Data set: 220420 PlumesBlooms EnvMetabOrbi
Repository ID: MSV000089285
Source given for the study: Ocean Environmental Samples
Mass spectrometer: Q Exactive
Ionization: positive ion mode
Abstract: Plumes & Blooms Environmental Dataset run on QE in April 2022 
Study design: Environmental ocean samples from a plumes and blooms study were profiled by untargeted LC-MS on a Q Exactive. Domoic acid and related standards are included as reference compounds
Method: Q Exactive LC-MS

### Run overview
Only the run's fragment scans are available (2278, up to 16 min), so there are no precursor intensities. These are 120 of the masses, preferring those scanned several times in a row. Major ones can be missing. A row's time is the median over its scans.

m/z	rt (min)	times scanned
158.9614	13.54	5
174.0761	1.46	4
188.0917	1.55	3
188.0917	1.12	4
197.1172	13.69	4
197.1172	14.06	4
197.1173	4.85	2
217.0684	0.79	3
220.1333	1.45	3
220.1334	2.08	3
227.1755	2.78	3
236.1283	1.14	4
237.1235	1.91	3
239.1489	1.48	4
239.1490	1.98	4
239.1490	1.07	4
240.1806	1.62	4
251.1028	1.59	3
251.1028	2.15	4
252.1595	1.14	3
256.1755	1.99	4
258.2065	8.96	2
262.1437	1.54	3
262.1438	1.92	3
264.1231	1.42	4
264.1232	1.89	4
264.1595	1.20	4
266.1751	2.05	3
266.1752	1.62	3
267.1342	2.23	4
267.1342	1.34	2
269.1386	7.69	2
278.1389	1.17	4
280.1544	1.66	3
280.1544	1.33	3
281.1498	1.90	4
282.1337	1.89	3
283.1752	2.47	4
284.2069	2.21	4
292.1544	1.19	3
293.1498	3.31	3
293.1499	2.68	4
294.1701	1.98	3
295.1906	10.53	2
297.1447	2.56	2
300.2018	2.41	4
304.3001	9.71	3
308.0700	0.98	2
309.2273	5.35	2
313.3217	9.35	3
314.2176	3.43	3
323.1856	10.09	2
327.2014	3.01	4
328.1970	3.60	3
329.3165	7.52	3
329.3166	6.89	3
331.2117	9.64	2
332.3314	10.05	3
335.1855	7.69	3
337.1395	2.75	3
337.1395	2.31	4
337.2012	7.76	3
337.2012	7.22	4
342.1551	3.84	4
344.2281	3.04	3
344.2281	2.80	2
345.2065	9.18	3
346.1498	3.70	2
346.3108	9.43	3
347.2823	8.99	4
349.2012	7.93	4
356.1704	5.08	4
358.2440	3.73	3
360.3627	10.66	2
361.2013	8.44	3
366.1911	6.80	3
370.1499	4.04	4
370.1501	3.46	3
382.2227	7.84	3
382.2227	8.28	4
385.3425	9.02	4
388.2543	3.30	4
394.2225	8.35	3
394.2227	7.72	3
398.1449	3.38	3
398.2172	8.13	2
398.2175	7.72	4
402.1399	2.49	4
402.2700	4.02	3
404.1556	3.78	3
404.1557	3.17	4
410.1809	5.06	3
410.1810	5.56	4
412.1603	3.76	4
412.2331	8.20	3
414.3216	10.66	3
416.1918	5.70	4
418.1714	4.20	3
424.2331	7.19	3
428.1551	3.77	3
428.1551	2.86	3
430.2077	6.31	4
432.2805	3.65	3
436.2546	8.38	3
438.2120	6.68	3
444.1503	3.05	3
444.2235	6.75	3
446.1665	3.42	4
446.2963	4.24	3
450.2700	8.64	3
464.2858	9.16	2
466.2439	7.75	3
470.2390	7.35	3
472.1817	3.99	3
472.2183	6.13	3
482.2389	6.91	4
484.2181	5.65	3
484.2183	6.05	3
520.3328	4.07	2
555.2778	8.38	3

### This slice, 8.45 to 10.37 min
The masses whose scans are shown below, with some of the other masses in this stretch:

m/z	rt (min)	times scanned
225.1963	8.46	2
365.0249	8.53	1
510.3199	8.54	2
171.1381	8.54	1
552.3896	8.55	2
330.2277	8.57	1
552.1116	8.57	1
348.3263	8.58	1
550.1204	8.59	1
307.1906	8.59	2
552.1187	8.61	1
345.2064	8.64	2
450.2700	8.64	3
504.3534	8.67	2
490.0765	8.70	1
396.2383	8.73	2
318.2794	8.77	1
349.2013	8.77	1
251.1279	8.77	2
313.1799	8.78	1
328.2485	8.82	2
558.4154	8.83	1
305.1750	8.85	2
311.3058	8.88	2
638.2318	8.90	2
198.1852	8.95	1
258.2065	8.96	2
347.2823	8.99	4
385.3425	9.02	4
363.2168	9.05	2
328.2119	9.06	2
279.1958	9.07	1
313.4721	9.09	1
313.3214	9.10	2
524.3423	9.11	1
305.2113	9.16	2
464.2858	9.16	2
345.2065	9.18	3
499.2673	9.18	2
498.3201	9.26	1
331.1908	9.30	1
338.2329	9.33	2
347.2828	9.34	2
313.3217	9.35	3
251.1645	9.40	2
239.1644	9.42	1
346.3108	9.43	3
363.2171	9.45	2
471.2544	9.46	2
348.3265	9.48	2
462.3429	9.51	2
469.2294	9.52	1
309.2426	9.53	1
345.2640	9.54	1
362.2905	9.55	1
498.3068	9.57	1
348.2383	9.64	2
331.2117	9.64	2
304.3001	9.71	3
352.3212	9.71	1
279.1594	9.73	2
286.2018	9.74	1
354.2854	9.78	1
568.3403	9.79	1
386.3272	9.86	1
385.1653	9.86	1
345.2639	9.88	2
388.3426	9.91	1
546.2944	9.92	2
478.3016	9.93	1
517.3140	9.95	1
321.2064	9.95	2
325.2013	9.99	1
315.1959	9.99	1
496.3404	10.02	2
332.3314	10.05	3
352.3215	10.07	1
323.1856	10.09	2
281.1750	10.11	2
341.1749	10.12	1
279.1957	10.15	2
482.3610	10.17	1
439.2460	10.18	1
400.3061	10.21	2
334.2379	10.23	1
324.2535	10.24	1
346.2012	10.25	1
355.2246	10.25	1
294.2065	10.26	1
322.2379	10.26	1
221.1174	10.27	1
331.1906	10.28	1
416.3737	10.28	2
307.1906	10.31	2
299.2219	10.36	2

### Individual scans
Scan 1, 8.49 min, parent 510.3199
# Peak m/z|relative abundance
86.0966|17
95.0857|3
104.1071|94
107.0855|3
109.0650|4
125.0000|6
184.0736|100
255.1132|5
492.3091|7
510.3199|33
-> Tentatively the lipid LPC 16:1;O (C24H48NO8P, [M+H]+). (p = 0.92).
Annotated peaks:
m/z 86.0966 C5H12N+
m/z 104.1071 C5H14NO+
m/z 109.0650 C7H9O+
m/z 125.0000 C2H6O4P+
m/z 184.0736 C5H15NO4P+
m/z 492.3091 C24H47NO7P+ (H2O lost)
m/z 510.3199 C24H49NO8P+ precursor

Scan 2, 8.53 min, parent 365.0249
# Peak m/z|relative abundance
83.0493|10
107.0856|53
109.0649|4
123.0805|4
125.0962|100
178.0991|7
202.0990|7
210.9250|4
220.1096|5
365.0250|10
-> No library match. Formula candidates: C14H14BrN4O3+ 0.15; C17H14ClO5S+ 0.12. Fragments with one fitting formula: 125.0962 C8H13O+, 107.0856 C8H11+, 83.0493 C5H7O+.

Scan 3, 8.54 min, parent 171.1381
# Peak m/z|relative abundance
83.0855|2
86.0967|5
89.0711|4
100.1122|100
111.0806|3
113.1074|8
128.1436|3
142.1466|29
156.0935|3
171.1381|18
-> Likely formula C10H18O2 ([M+H]+, ion C10H19O2+). Some main peaks are unassigned, so the spectrum may be mixed.

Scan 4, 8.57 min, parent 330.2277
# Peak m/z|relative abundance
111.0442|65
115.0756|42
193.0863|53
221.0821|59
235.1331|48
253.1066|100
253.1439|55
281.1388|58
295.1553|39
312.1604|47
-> Ion formula probably C17H32NO5+. (p = 0.57).
Annotated peaks:
m/z 111.0442 C6H7O2+
m/z 115.0756 C6H11O2+
m/z 235.1331 C14H19O3+
m/z 253.1439 C14H21O4+

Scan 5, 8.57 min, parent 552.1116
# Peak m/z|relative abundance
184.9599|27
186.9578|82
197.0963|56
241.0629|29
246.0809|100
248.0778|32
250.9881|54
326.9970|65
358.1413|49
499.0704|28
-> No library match. Formula: undetermined.

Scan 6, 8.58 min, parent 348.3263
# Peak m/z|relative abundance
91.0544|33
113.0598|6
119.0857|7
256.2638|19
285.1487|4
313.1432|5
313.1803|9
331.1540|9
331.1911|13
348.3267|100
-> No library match. Formula: undetermined. Fragments with one fitting formula: 119.0857 C9H11+, 113.0598 C6H9O2+, 91.0544 C7H7+.

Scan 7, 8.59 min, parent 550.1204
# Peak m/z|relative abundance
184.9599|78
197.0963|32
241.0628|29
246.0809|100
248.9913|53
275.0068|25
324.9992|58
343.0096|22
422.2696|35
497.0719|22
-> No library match. Formula candidates: C16H30N3O14P2+ 0.36.

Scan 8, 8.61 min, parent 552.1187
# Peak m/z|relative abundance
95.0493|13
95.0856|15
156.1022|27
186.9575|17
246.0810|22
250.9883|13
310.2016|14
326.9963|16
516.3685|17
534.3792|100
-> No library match. Formula: undetermined. Fragments with one fitting formula: 156.1022 C8H14NO2+, 95.0856 C7H11+, 95.0493 C6H7O+.

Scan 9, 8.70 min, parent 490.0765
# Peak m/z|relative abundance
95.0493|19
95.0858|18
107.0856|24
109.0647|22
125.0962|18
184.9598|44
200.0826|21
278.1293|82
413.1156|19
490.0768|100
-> Likely formula C25H20BrN3O3 ([M+H]+, ion C25H21BrN3O3+). A better scan would help confirm this. (p = 0.86).
Annotated peaks:
m/z 95.0493 C6H7O+
m/z 95.0858 C7H11+
m/z 107.0856 C8H11+
m/z 109.0647 C7H9O+
m/z 125.0962 C8H13O+
m/z 184.9598 C7H6BrO+
m/z 200.0826 C11H10N3O+
m/z 278.1293 C17H16N3O+
m/z 490.0768 C25H21BrN3O3+ precursor

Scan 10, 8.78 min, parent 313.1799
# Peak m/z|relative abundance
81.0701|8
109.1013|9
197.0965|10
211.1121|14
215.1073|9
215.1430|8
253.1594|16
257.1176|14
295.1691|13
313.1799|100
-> Composition C20H25O3+; not identified further. (p = 0.99).
Annotated peaks:
m/z 81.0701 C6H9+
m/z 109.1013 C8H13+
m/z 197.0965 C14H13O+ (C6H12O2 lost)
m/z 211.1121 C15H15O+ (C5H10O2 lost)
m/z 215.1073 C14H15O2+ (C6H10O lost)
m/z 215.1430 C15H19O+ (C5H6O2 lost)
m/z 253.1594 C18H21O+ (C2H4O2 lost)
m/z 257.1176 C16H17O3+ (C4H8 lost)
m/z 295.1691 C20H23O2+ (H2O lost)
m/z 313.1799 C20H25O3+ precursor

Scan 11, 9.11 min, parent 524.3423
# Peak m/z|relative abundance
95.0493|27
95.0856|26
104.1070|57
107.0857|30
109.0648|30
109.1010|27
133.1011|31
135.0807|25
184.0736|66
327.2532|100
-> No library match. Formula: undetermined. Fragments with one fitting formula: 135.0807 C9H11O+, 133.1011 C10H13+, 109.1010 C8H13+, 109.0648 C7H9O+, 107.0857 C8H11+, 104.1070 C5H14NO+, 95.0856 C7H11+, 95.0493 C6H7O+.

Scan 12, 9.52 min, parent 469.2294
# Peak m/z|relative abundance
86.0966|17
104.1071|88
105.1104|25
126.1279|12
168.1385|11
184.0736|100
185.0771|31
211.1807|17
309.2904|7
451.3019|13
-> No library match. Formula candidates: C21H33N4O8+ 0.09. Fragments with one fitting formula: 168.1385 C10H18NO+, 126.1279 C8H16N+, 104.1071 C5H14NO+, 86.0966 C5H12N+.

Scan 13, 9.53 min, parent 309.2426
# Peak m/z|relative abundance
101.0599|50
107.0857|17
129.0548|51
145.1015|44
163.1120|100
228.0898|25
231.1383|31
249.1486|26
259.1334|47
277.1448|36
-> Composition C19H33O3+; not identified further. (p = 0.99).
Annotated peaks:
m/z 101.0599 C5H9O2+
m/z 107.0857 C8H11+
m/z 129.0548 C6H9O3+ (C13H24 lost)
m/z 145.1015 C11H13+
m/z 163.1120 C11H15O+ (C8H18O2 lost)

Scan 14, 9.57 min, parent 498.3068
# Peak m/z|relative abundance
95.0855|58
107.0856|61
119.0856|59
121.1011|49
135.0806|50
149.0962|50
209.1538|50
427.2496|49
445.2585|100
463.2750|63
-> Ion formula probably C26H44NO8+. (p = 0.59).
Annotated peaks:
m/z 95.0855 C7H11+
m/z 107.0856 C8H11+
m/z 119.0856 C9H11+
m/z 121.1011 C9H13+
m/z 135.0806 C9H11O+
m/z 149.0962 C10H13O+
m/z 209.1538 C13H21O2+
m/z 427.2496 C26H35O5+
m/z 445.2585 C26H37O6+ (2 H2O + NH3 lost)

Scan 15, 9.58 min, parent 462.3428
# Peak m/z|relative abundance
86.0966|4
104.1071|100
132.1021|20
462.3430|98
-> Composition C24H48NO7+; not identified further. (p = 0.90).
Annotated peaks:
m/z 104.1071 C5H14NO+
m/z 132.1021 C6H14NO2+
m/z 462.3430 C24H48NO7+ precursor

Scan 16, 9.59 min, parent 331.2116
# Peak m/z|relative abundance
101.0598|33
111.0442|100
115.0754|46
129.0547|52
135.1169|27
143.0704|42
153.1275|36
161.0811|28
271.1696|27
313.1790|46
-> Likely formula C17H30O6 ([M+H]+, ion C17H31O6+). (p = 0.94). Class: Fatty Acyls.
Annotated peaks:
m/z 101.0598 C5H9O2+
m/z 111.0442 C6H7O2+
m/z 115.0754 C6H11O2+
m/z 129.0547 C6H9O3+
m/z 135.1169 C10H15+ (C7H16O6 lost)
m/z 143.0704 C7H11O3+ (C10H20O3 lost)
m/z 153.1275 C10H17O+ (C7H14O5 lost)
m/z 161.0811 C7H13O4+ (C10H18O2 lost)

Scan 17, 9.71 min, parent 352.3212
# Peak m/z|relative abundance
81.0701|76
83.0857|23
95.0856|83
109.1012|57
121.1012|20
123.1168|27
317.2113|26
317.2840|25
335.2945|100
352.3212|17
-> Composition C22H42NO2+; not identified further. (p = 1.00).
Annotated peaks:
m/z 81.0701 C6H9+
m/z 83.0857 C6H11+
m/z 95.0856 C7H11+
m/z 109.1012 C8H13+
m/z 121.1012 C9H13+
m/z 123.1168 C9H15+
m/z 317.2840 C22H37O+ (H2O + NH3 lost)
m/z 335.2945 C22H39O2+ (NH3 lost)
m/z 352.3212 C22H42NO2+ precursor

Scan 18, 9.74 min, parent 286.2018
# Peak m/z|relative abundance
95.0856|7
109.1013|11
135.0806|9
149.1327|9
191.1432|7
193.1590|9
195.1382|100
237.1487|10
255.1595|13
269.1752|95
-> Composition C15H28NO4+; not identified further. (p = 1.00).
Annotated peaks:
m/z 95.0856 C7H11+ (C8H17NO4 lost)
m/z 109.1013 C8H13+ (C7H15NO4 lost)
m/z 135.0806 C9H11O+
m/z 149.1327 C11H17+ (C4H11NO4 lost)
m/z 191.1432 C13H19O+
m/z 193.1590 C13H21O+ (C2H7NO3 lost)
m/z 195.1382 C12H19O2+ (C3H9NO2 lost)
m/z 237.1487 C14H21O3+
m/z 255.1595 C14H23O4+ (CH5N lost)
m/z 269.1752 C15H25O4+ (NH3 lost)

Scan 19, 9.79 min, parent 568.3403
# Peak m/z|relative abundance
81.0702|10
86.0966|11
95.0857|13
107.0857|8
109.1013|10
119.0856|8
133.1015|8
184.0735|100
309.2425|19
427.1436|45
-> Tentatively the lipid LPC 22:6 (C30H50NO7P, [M+H]+). (p = 0.57).
Annotated peaks:
m/z 81.0702 C6H9+
m/z 86.0966 C5H12N+
m/z 95.0857 C7H11+
m/z 107.0857 C8H11+
m/z 109.1013 C8H13+
m/z 119.0856 C9H11+
m/z 133.1015 C10H13+
m/z 184.0735 C5H15NO4P+
m/z 309.2425 C19H33O3+

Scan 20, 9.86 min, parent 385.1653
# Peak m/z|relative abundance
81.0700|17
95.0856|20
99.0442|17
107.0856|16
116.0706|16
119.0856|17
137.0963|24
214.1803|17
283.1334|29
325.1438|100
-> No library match. Formula: undetermined. Losses from the precursor: C2H4O2 to 325.1438. Fragments with one fitting formula: 137.0963 C9H13O+, 119.0856 C9H11+, 116.0706 C5H10NO2+, 107.0856 C8H11+, 99.0442 C5H7O2+, 95.0856 C7H11+, 81.0700 C6H9+.

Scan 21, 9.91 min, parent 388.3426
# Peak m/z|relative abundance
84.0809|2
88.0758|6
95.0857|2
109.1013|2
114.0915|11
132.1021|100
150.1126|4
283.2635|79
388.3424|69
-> Composition C22H46NO4+; not identified further. (p = 1.00). Class: Fatty Acyls.
Annotated peaks:
m/z 88.0758 C4H10NO+
m/z 114.0915 C6H12NO+
m/z 132.1021 C6H14NO2+
m/z 283.2635 C18H35O2+ (C4H11NO2 lost)
m/z 388.3424 C22H46NO4+ precursor

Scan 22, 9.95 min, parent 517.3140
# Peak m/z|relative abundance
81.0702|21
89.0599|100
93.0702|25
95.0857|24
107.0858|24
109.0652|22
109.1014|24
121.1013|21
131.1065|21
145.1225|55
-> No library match. Formula candidates: C28H46NaO7+ 0.25. Fragments with one fitting formula: 145.1225 C8H17O2+, 131.1065 C7H15O2+, 121.1013 C9H13+, 109.1014 C8H13+, 109.0652 C7H9O+, 107.0858 C8H11+, 95.0857 C7H11+, 93.0702 C7H9+, 89.0599 C4H9O2+, 81.0702 C6H9+.

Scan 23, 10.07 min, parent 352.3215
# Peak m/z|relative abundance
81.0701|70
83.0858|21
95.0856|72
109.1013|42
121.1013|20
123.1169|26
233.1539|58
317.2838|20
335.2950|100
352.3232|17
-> Likely formula C22H38O2 ([M+NH4]+, ion C22H42NO2+). (p = 0.93).
Annotated peaks:
m/z 81.0701 C6H9+
m/z 83.0858 C6H11+
m/z 95.0856 C7H11+
m/z 109.1013 C8H13+
m/z 121.1013 C9H13+
m/z 123.1169 C9H15+
m/z 317.2838 C22H37O+ (H2O + NH3 lost)
m/z 335.2950 C22H39O2+ (NH3 lost)
m/z 352.3232 C22H42NO2+ precursor

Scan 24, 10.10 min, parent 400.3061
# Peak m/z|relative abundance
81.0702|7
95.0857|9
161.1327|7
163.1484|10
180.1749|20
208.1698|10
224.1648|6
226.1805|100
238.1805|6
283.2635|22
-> Ion formula probably C22H42NO5+. (p = 0.84).
Annotated peaks:
m/z 81.0702 C6H9+
m/z 95.0857 C7H11+
m/z 161.1327 C12H17+
m/z 163.1484 C12H19+
m/z 180.1749 C12H22N+
m/z 208.1698 C13H22NO+ (C9H20O4 lost)
m/z 224.1648 C13H22NO2+ (C9H20O3 lost)
m/z 226.1805 C13H24NO2+ (C9H18O3 lost)
m/z 238.1805 C14H24NO2+ (C8H18O3 lost)
m/z 283.2635 C18H35O2+ (C4H7NO3 lost)

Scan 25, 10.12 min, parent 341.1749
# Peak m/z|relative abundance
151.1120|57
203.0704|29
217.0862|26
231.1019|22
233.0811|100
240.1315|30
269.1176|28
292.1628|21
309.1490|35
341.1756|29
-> Composition C21H25O4+; not identified further. (p = 0.92).
Annotated peaks:
m/z 151.1120 C10H15O+ (C11H10O3 lost)
m/z 203.0704 C12H11O3+ (C9H14O lost)
m/z 217.0862 C13H13O3+ (C8H12O lost)
m/z 231.1019 C14H15O3+ (C7H10O lost)
m/z 233.0811 C13H13O4+ (C8H12 lost)
m/z 269.1176 C17H17O3+ (C4H8O lost)
m/z 309.1490 C20H21O3+ (CH4O lost)
m/z 341.1756 C21H25O4+ precursor

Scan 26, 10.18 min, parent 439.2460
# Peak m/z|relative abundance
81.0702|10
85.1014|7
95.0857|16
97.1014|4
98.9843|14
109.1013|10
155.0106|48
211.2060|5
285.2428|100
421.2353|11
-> Composition C20H40O8P+; not identified further. (p = 0.97). Class: Glycerophospholipids.
Annotated peaks:
m/z 81.0702 C6H9+
m/z 85.1014 C6H13+
m/z 95.0857 C7H11+
m/z 97.1014 C7H13+
m/z 98.9843 H4O4P+
m/z 109.1013 C8H13+
m/z 155.0106 C3H8O5P+
m/z 211.2060 C14H27O+
m/z 285.2428 C17H33O3+ (C3H7O5P lost)
m/z 421.2353 C20H38O7P+ (H2O lost)

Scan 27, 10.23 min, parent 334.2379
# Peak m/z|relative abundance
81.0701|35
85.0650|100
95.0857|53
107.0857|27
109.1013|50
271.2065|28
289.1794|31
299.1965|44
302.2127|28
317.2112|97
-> Composition C20H32NO3+; not identified further. (p = 1.00).
Annotated peaks:
m/z 81.0701 C6H9+
m/z 85.0650 C5H9O+
m/z 95.0857 C7H11+
m/z 107.0857 C8H11+
m/z 109.1013 C8H13+
m/z 271.2065 C19H27O+ (CH5NO2 lost)
m/z 289.1794 C18H25O3+ (C2H7N lost)
m/z 302.2127 C19H28NO2+ (CH4O lost)
m/z 317.2112 C20H29O3+ (NH3 lost)

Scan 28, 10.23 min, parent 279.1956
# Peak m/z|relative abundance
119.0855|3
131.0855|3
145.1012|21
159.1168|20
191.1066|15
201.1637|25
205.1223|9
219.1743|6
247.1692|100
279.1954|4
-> Composition C17H27O3+; not identified further. (p = 1.00).
Annotated peaks:
m/z 145.1012 C11H13+ (C6H14O3 lost)
m/z 159.1168 C12H15+ (C5H12O3 lost)
m/z 191.1066 C12H15O2+ (C5H12O lost)
m/z 201.1637 C15H21+ (C2H6O3 lost)
m/z 205.1223 C13H17O2+ (C4H10O lost)
m/z 219.1743 C15H23O+ (C2H4O2 lost)
m/z 247.1692 C16H23O2+ (CH4O lost)
m/z 279.1954 C17H27O3+ precursor

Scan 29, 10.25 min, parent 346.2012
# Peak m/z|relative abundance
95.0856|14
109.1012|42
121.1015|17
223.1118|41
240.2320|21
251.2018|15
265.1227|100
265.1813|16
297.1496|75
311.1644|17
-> Likely formula C20H24O4 ([M+NH4]+, ion C20H28NO4+). (p = 0.94).
Annotated peaks:
m/z 95.0856 C7H11+
m/z 109.1012 C8H13+
m/z 121.1015 C9H13+
m/z 265.1227 C18H17O2+
m/z 297.1496 C19H21O3+
m/z 311.1644 C20H23O3+ (H2O + NH3 lost)

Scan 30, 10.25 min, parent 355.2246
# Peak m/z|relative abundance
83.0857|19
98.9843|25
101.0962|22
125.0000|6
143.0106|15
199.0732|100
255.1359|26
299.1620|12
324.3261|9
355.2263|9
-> Likely formula C16H35O6P ([M+H]+, ion C16H36O6P+). (p = 0.98). Class: Organic phosphoric acids and derivatives.
Annotated peaks:
m/z 83.0857 C6H11+
m/z 98.9843 H4O4P+
m/z 101.0962 C6H13O+
m/z 125.0000 C2H6O4P+
m/z 143.0106 C2H8O5P+
m/z 199.0732 C6H16O5P+ (C10H20O lost)
m/z 255.1359 C10H24O5P+ (C6H12O lost)
m/z 299.1620 C12H28O6P+ (C4H8 lost)
m/z 355.2263 C16H36O6P+ precursor
Structure candidates for C16H35O6P [M+H]+, most likely first:
CCCCOCCOP(=O)(OCCCC)OCCOCCCC (in silico): 0.22
not listed: 0.78

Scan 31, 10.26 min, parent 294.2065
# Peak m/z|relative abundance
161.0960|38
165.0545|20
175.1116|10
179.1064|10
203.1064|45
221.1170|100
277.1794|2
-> Composition C17H28NO3+; not identified further. (p = 1.00). Class: Benzene and substituted derivatives.
Annotated peaks:
m/z 161.0960 C11H13O+ (C6H15NO2 lost)
m/z 165.0545 C9H9O3+ (C8H19N lost)
m/z 175.1116 C12H15O+ (C5H13NO2 lost)
m/z 179.1064 C11H15O2+ (C6H13NO lost)
m/z 221.1170 C13H17O3+ (C4H11N lost)

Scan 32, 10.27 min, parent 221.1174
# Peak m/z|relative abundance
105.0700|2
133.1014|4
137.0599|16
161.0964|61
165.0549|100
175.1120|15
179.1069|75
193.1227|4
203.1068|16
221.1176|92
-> Composition C13H17O3+; not identified further. (p = 1.00).
Annotated peaks:
m/z 137.0599 C8H9O2+ (C5H8O lost)
m/z 161.0964 C11H13O+ (C2H4O2 lost)
m/z 165.0549 C9H9O3+ (C4H8 lost)
m/z 175.1120 C12H15O+ (CH2O2 lost)
m/z 179.1069 C11H15O2+ (C2H2O lost)
m/z 193.1227 C12H17O2+ (CO lost)
m/z 203.1068 C13H15O2+ (H2O lost)
m/z 221.1176 C13H17O3+ precursor

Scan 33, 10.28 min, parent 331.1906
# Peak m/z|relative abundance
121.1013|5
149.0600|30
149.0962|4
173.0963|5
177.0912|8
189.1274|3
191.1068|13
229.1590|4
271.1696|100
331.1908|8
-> Composition C20H27O4+; not identified further. (p = 1.00).
Annotated peaks:
m/z 121.1013 C9H13+
m/z 149.0600 C9H9O2+ (C11H18O2 lost)
m/z 149.0962 C10H13O+ (C10H14O3 lost)
m/z 173.0963 C12H13O+ (C8H14O3 lost)
m/z 177.0912 C11H13O2+ (C9H14O2 lost)
m/z 191.1068 C12H15O2+ (C8H12O2 lost)
m/z 271.1696 C18H23O2+ (C2H4O2 lost)
m/z 331.1908 C20H27O4+ precursor

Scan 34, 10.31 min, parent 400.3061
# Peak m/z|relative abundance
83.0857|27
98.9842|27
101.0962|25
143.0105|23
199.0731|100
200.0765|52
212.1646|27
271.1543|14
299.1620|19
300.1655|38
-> Composition C22H42NO5+; not identified further. Some main peaks are unassigned, so the spectrum may be mixed.

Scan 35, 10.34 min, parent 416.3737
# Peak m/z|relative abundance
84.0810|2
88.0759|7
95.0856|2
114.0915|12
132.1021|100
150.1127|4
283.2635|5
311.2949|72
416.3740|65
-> Composition C24H50NO4+; not identified further. (p = 1.00). Class: Fatty Acyls.
Annotated peaks:
m/z 88.0759 C4H10NO+
m/z 114.0915 C6H12NO+
m/z 132.1021 C6H14NO2+
m/z 150.1127 C6H16NO3+
m/z 283.2635 C18H35O2+ (C6H15NO2 lost)
m/z 311.2949 C20H39O2+ (C4H11NO2 lost)
m/z 416.3740 C24H50NO4+ precursor

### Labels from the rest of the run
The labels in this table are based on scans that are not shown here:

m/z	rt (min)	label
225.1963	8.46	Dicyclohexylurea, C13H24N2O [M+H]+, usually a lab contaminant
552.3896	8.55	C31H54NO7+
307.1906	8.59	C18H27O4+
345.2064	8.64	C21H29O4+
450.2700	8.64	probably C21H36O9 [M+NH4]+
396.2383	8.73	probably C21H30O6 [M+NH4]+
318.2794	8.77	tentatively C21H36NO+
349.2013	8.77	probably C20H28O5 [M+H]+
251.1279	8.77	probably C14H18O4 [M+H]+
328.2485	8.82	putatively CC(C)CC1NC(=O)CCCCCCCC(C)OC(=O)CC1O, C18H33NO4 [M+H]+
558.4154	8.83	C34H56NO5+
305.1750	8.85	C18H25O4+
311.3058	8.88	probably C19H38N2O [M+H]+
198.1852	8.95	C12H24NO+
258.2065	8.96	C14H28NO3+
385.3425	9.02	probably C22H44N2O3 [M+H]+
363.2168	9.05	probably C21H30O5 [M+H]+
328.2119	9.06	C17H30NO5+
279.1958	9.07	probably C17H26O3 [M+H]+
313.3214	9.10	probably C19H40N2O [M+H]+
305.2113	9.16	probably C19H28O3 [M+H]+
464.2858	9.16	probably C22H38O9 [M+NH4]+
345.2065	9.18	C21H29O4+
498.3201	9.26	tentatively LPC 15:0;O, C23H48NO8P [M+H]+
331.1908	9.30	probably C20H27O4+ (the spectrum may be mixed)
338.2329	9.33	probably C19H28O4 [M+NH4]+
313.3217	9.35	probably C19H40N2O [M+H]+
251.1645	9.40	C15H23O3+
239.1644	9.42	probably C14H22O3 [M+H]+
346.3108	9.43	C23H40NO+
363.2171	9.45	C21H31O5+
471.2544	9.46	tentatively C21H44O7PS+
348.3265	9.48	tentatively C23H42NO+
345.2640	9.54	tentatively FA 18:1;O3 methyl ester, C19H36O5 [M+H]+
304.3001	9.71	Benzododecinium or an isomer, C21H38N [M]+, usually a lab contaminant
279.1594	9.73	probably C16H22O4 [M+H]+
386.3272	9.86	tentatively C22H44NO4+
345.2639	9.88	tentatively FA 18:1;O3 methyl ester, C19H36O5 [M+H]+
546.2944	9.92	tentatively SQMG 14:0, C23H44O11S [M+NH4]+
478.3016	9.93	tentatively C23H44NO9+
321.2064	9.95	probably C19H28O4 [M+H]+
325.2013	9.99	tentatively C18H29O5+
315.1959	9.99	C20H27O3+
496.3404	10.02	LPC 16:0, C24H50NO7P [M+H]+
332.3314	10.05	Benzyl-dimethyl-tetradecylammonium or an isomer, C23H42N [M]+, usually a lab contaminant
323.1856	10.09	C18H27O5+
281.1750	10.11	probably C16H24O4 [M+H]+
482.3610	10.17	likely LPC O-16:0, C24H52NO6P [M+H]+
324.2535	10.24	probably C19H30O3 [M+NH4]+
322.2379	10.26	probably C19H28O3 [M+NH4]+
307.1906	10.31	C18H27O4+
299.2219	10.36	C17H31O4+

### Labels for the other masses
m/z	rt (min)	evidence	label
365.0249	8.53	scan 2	unassigned
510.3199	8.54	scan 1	tentatively LPC 16:1;O, C24H48NO8P [M+H]+
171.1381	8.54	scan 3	probably C10H18O2 [M+H]+ (the spectrum may be mixed)
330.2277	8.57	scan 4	tentatively C17H32NO5+
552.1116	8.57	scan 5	unassigned
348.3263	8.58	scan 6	unassigned
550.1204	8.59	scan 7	unassigned
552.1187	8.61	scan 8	unassigned
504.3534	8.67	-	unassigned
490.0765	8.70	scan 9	probably C25H20BrN3O3 [M+H]+
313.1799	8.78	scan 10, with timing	probably [M+H-2H2O]+ of the molecule that gives 349.2013 (C20H28O5)
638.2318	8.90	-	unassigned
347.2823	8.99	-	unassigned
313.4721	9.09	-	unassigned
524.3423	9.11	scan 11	unassigned
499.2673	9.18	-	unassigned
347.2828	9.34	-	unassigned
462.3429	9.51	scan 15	C24H48NO7+
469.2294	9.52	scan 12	unassigned
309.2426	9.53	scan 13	C19H33O3+
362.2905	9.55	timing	probably [M+NH4]+ of the molecule that gives 345.2640 (tentatively FA 18:1;O3 methyl ester)
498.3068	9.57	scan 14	tentatively C26H44NO8+
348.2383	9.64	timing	probably [M+NH4]+ of the molecule that gives 331.2117 (C17H30O6)
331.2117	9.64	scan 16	probably C17H30O6 [M+H]+
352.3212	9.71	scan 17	C22H42NO2+
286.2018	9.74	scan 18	C15H28NO4+
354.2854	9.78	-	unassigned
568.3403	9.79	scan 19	tentatively LPC 22:6, C30H50NO7P [M+H]+
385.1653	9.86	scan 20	unassigned
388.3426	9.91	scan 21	C22H46NO4+
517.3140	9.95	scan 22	unassigned
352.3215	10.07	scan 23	probably C22H38O2 [M+NH4]+
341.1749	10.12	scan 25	C21H25O4+
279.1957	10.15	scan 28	C17H27O3+
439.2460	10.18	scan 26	C20H40O8P+
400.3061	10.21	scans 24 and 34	tentatively C22H42NO5+
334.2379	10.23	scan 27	C20H32NO3+
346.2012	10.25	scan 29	probably C20H24O4 [M+NH4]+
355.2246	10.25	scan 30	probably C16H35O6P [M+H]+
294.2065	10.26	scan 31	C17H28NO3+
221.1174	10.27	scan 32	C13H17O3+
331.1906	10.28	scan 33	C20H27O4+
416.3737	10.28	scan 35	C24H50NO4+

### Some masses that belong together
- At 8.77 min, 2 masses probably come from one molecule, C20H28O5: 349.2013 [M+H]+ and 313.1799 [M+H-2H2O]+.
- At 9.54 min, 2 masses probably come from one molecule, tentatively FA 18:1;O3 methyl ester (C19H36O5): 345.2640 [M+H]+ and 362.2905 [M+NH4]+.
- At 9.64 min, 2 masses probably come from one molecule, C17H30O6: 331.2117 [M+H]+ and 348.2383 [M+NH4]+.